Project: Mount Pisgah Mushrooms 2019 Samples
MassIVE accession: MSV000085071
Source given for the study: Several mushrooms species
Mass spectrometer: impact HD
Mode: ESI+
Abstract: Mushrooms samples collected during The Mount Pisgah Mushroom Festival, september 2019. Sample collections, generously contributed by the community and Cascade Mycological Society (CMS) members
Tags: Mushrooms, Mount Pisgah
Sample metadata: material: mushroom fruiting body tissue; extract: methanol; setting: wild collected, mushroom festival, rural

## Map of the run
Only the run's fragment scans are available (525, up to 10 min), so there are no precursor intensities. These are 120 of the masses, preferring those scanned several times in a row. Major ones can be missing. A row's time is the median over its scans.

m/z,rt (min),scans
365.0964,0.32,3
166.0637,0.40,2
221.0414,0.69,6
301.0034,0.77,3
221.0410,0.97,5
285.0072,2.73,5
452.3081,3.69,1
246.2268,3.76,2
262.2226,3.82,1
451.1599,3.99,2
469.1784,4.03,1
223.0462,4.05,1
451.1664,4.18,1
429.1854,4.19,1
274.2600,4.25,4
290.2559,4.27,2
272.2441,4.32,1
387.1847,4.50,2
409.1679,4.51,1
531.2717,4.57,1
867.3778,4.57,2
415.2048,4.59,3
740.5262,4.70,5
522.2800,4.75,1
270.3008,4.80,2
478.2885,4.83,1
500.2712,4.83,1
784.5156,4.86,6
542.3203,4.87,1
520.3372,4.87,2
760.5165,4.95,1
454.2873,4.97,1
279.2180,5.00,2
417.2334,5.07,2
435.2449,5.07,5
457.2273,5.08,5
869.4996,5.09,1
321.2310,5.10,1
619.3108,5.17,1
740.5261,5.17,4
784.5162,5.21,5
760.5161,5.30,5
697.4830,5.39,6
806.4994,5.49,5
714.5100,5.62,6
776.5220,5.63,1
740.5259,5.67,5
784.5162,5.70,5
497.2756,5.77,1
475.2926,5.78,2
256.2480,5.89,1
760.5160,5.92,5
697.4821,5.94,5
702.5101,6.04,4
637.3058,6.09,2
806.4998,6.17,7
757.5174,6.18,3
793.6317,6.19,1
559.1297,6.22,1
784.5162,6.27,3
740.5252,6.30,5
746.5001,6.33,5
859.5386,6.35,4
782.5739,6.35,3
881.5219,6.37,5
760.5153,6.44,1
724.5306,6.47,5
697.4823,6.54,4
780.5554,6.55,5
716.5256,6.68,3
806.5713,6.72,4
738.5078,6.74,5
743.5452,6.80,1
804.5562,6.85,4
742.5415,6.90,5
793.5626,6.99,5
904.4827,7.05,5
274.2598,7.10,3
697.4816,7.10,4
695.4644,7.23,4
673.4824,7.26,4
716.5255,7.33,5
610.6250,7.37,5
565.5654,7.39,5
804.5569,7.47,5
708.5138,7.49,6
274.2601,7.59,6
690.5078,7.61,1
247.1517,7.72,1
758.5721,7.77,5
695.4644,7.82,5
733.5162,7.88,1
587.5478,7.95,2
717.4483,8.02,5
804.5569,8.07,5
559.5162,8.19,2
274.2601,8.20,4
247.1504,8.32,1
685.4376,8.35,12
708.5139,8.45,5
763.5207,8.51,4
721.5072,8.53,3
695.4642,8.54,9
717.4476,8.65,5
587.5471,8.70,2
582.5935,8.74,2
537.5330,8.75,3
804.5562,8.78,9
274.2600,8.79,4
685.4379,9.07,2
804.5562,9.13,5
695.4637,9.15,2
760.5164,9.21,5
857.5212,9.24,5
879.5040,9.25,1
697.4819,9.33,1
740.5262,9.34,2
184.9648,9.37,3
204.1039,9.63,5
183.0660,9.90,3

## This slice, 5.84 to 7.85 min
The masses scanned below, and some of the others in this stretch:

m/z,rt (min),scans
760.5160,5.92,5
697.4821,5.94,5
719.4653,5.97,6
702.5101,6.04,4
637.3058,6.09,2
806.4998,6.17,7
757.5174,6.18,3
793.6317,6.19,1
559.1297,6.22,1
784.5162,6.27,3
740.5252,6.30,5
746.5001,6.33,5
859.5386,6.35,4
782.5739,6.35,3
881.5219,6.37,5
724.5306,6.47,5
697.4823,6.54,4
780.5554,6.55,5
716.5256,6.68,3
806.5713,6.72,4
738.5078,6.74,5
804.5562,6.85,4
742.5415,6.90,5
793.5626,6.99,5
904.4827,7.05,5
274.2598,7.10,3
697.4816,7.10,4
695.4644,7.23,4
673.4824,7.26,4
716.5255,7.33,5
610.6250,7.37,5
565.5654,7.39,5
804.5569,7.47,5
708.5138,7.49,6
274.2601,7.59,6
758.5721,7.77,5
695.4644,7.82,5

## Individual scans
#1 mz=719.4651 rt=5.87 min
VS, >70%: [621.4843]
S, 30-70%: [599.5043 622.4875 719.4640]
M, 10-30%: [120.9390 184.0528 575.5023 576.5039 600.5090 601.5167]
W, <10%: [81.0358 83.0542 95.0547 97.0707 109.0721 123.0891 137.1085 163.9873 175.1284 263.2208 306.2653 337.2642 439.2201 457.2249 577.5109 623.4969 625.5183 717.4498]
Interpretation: Ion formula probably C39H69NaO8P+.
Peak formulas, by exact mass: 719.4640: C39H69NaO8P+ precursor | 621.4843: C39H66NaO4+ loss of H3PO4 | 599.5043: C37H68NaO4+ loss of C2HO4P | 439.2201: C21H37NaO6P+ | 263.2208: C14H31O4+ | 184.0528: C12H8O2+•

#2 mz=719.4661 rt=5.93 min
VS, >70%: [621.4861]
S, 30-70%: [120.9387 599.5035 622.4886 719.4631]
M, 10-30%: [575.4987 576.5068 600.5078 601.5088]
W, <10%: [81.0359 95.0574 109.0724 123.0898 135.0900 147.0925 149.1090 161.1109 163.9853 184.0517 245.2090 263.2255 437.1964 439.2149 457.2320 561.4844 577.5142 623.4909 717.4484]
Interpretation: Ion formula probably C39H69NaO8P+.
Peak formulas, by exact mass: 719.4631: C39H69NaO8P+ precursor | 621.4861: C39H66NaO4+ loss of H3PO4 | 599.5035: C37H68NaO4+ loss of C2HO4P | 457.2320: C21H39NaO7P+

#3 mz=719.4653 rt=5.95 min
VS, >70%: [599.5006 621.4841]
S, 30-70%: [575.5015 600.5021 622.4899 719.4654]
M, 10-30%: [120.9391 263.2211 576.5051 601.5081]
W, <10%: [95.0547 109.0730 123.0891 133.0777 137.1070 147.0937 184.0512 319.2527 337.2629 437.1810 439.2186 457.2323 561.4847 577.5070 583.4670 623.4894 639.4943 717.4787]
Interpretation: Ion formula probably C39H69NaO8P+.
Peak formulas, by exact mass: 719.4654: C39H69NaO8P+ precursor | 621.4841: C39H66NaO4+ loss of H3PO4 | 599.5006: C37H68NaO4+ loss of C2HO4P | 457.2323: C21H39NaO7P+ | 263.2211: C14H31O4+

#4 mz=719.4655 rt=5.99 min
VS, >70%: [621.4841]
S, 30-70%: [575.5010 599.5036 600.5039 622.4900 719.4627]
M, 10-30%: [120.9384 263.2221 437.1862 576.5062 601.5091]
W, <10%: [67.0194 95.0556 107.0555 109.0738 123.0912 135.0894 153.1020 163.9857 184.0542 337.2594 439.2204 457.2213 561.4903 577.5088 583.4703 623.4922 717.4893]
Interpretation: Ion formula probably C39H69NaO8P+.
Peak formulas, by exact mass: 719.4627: C39H69NaO8P+ precursor | 622.4900: C39H67NaO4+• | 621.4841: C39H66NaO4+ loss of H3PO4 | 599.5036: C37H68NaO4+ loss of C2HO4P | 561.4903: C36H65O4+ loss of C3H4NaO4P | 439.2204: C21H37NaO6P+ | 263.2221: C14H31O4+

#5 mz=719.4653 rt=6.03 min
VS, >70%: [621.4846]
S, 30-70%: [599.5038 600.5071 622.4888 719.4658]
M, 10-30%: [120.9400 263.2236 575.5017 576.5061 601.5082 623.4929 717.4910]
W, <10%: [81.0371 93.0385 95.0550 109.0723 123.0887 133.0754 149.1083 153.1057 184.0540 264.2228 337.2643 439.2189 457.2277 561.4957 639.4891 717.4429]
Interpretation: Ion formula probably C39H69NaO8P+.
Peak formulas, by exact mass: 719.4658: C39H69NaO8P+ precursor | 621.4846: C39H66NaO4+ loss of H3PO4 | 599.5038: C37H68NaO4+ loss of C2HO4P

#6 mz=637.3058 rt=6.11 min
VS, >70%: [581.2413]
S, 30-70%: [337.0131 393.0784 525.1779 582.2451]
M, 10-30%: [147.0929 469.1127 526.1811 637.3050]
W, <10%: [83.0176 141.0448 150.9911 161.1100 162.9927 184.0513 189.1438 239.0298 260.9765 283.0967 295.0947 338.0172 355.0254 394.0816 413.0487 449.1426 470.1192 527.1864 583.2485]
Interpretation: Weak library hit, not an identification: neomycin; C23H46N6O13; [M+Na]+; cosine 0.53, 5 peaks. Neutral losses: C4H8 to 581.2413.

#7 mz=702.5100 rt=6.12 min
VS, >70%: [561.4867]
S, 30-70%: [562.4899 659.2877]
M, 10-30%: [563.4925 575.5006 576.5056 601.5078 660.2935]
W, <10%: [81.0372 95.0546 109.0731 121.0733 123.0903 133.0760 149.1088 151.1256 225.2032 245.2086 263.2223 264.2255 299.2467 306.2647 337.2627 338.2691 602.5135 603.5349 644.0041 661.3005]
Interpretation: [M+H]+ of PE 33:2, C38H72NO8P (rule-based lipid annotation). Only the total of carbons and double bonds is known.
Peak formulas, by exact mass: 601.5078: C38H67NO4+• | 575.5006: C37H67O4+ loss of CH6NO4P | 561.4867: C36H65O4+ loss of C2H8NO4P | 306.2647: C16H36NO4+ | 263.2223: C14H31O4+

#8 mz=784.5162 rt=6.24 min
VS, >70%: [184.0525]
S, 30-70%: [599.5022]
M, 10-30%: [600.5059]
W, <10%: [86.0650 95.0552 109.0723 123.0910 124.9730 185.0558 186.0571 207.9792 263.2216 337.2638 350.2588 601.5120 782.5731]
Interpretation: Probably PS 34:1, C40H76NO10P, as [M+Na]+. This ion alone may not settle the call.

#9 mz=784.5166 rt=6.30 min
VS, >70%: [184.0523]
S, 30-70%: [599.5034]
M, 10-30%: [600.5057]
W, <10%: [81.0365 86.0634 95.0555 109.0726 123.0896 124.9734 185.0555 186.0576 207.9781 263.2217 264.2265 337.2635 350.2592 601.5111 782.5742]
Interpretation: Probably PS 34:1, C40H76NO10P, as [M+Na]+. This ion alone may not settle the call.

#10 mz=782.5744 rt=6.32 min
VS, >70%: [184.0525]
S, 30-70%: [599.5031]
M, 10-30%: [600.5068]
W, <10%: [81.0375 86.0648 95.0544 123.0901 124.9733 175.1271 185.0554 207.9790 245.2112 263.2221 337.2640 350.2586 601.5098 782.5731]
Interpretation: Ion formula probably C44H81NO8P+. This ion alone may not settle the call.
Peak formulas, by exact mass: 782.5731: C44H81NO8P+ precursor | 599.5031: C39H67O4+ loss of C5H14NO4P

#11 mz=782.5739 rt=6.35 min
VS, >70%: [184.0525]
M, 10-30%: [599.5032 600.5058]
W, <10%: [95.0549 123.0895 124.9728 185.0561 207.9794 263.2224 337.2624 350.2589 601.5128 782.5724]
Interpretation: A weak lead: PC 36:4, C44H80NO8P, [M+H]+. This ion alone may not settle the call.
Peak formulas, by exact mass: 782.5724: C44H81NO8P+ precursor | 599.5032: C39H67O4+ loss of C5H14NO4P

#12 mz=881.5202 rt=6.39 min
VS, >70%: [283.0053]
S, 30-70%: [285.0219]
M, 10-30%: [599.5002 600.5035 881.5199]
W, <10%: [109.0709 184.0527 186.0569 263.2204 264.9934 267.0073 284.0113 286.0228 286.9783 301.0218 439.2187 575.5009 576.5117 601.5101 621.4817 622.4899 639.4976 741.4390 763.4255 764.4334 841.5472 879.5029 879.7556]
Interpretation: Ion formula probably C47H78O13P+. This ion alone may not settle the call.
Peak formulas, by exact mass: 881.5199: C47H78O13P+ precursor | 599.5002: C39H67O4+ | 575.5009: C37H67O4+ | 285.0219: C4H14O12P+ | 283.0053: C4H12O12P+

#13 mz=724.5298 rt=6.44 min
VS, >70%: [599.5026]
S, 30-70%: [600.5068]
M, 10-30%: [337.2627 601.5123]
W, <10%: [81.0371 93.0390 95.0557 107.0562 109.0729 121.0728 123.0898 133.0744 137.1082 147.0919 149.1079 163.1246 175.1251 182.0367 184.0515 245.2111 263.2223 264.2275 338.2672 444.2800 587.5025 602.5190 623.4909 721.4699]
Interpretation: Ion formula probably C41H75NO7P+.
Peak formulas, by exact mass: 599.5026: C39H67O4+ loss of C2H8NO3P | 337.2627: C20H35NO3+• | 263.2223: C14H31O4+

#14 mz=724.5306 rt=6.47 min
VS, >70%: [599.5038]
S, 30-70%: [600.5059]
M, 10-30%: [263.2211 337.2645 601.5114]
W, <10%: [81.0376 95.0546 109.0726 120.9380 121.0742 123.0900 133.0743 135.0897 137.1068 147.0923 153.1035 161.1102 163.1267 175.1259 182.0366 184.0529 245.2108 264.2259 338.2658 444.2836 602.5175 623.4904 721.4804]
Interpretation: Ion formula probably C41H75NO7P+.
Peak formulas, by exact mass: 599.5038: C39H67O4+ loss of C2H8NO3P | 263.2211: C14H31O4+

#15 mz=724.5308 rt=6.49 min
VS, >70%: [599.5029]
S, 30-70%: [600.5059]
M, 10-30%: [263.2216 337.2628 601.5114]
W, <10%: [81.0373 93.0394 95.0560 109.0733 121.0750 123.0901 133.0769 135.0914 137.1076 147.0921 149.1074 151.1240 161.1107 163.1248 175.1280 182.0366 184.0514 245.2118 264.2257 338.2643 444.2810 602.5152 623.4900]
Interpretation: Ion formula probably C41H75NO7P+.
Peak formulas, by exact mass: 599.5029: C39H67O4+ loss of C2H8NO3P | 337.2628: C20H35NO3+• | 263.2216: C14H31O4+

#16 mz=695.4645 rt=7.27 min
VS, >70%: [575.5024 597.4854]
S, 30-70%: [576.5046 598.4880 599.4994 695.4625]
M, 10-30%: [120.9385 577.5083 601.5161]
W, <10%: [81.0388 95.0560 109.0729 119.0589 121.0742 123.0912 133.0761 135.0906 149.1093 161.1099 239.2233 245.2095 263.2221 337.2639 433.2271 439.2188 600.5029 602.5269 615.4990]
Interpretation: Lipid PA 34:2 (C37H69O8P, [M+Na]+); chains and positions are not fixed.
Peak formulas, by exact mass: 695.4625: C37H69NaO8P+ precursor | 599.4994: C37H68NaO4+ loss of HO4P | 597.4854: C37H66NaO4+ loss of H3PO4 | 575.5024: C35H68NaO4+ loss of C2HO4P | 263.2221: C14H31O4+

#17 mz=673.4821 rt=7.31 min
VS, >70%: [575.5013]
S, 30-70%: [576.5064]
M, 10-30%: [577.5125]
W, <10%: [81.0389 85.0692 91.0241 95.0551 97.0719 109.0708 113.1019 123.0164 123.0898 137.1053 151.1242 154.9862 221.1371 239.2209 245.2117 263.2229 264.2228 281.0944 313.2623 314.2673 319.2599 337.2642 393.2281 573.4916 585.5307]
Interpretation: Elutes with scan 16, and together they fit one molecule, C37H69O8P, as [M+Na]+ there and [M+H]+ here. That would make the ion C37H70O8P+.
Peak formulas, by exact mass: 575.5013: C37H67O4+ loss of H3PO4 | 263.2229: C14H31O4+ | 245.2117: C14H29O3+

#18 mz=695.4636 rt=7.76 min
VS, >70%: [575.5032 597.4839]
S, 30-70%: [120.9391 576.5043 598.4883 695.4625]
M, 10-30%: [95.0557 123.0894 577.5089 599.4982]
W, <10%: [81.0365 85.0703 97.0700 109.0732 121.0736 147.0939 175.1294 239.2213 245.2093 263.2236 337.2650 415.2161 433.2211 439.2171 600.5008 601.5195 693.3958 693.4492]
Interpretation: Lipid PA 34:2 (C37H69O8P, [M+Na]+); chains and positions are not fixed.
Peak formulas, by exact mass: 695.4625: C37H69NaO8P+ precursor | 599.4982: C37H68NaO4+ loss of HO4P | 597.4839: C37H66NaO4+ loss of H3PO4 | 575.5032: C35H68NaO4+ loss of C2HO4P

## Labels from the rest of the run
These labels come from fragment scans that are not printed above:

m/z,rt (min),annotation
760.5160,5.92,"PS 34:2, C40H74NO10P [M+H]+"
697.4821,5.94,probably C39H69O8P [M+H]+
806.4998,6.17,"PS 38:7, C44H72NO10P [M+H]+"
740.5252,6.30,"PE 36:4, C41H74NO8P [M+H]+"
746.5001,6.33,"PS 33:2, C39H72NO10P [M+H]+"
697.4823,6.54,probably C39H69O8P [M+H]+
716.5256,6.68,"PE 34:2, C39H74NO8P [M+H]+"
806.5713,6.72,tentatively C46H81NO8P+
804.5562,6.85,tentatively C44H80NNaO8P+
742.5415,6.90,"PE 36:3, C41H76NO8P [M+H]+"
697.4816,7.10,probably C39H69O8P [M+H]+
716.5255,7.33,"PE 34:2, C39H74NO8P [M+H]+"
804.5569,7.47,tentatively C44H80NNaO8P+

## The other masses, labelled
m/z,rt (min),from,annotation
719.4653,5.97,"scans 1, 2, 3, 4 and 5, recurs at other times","tentatively C39H69NaO8P+ (perhaps background, or a peak's tail)"
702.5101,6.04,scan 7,"PE 33:2, C38H72NO8P [M+H]+"
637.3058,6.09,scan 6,unknown
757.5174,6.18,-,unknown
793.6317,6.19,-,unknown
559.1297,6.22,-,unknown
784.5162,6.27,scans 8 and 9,"likely PS 34:1, C40H76NO10P [M+Na]+"
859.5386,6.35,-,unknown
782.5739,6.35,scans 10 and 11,"tentatively PC 36:4, C44H80NO8P [M+H]+"
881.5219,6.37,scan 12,tentatively C47H78O13P+
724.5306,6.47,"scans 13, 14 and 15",tentatively C41H75NO7P+
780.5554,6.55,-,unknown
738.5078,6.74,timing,probably [M+Na]+ of the molecule that gives 716.5256 (PE 34:2)
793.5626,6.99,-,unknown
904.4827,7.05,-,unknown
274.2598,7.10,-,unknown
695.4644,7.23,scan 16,"PA 34:2, C37H69O8P [M+Na]+"
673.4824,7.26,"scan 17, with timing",probably [M+H]+ of the molecule that gives 695.4644 (PA 34:2)
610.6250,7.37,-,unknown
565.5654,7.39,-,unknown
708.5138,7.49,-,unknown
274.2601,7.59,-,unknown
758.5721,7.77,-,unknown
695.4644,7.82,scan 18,"PA 34:2, C37H69O8P [M+Na]+"

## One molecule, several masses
- At 6.68 min, 2 masses probably come from one molecule, PE 34:2 (C39H74NO8P): 716.5256 [M+H]+ and 738.5078 [M+Na]+.
- At 7.23 min, 2 masses probably come from one molecule, PA 34:2 (C37H69O8P): 695.4644 [M+Na]+ and 673.4824 [M+H]+.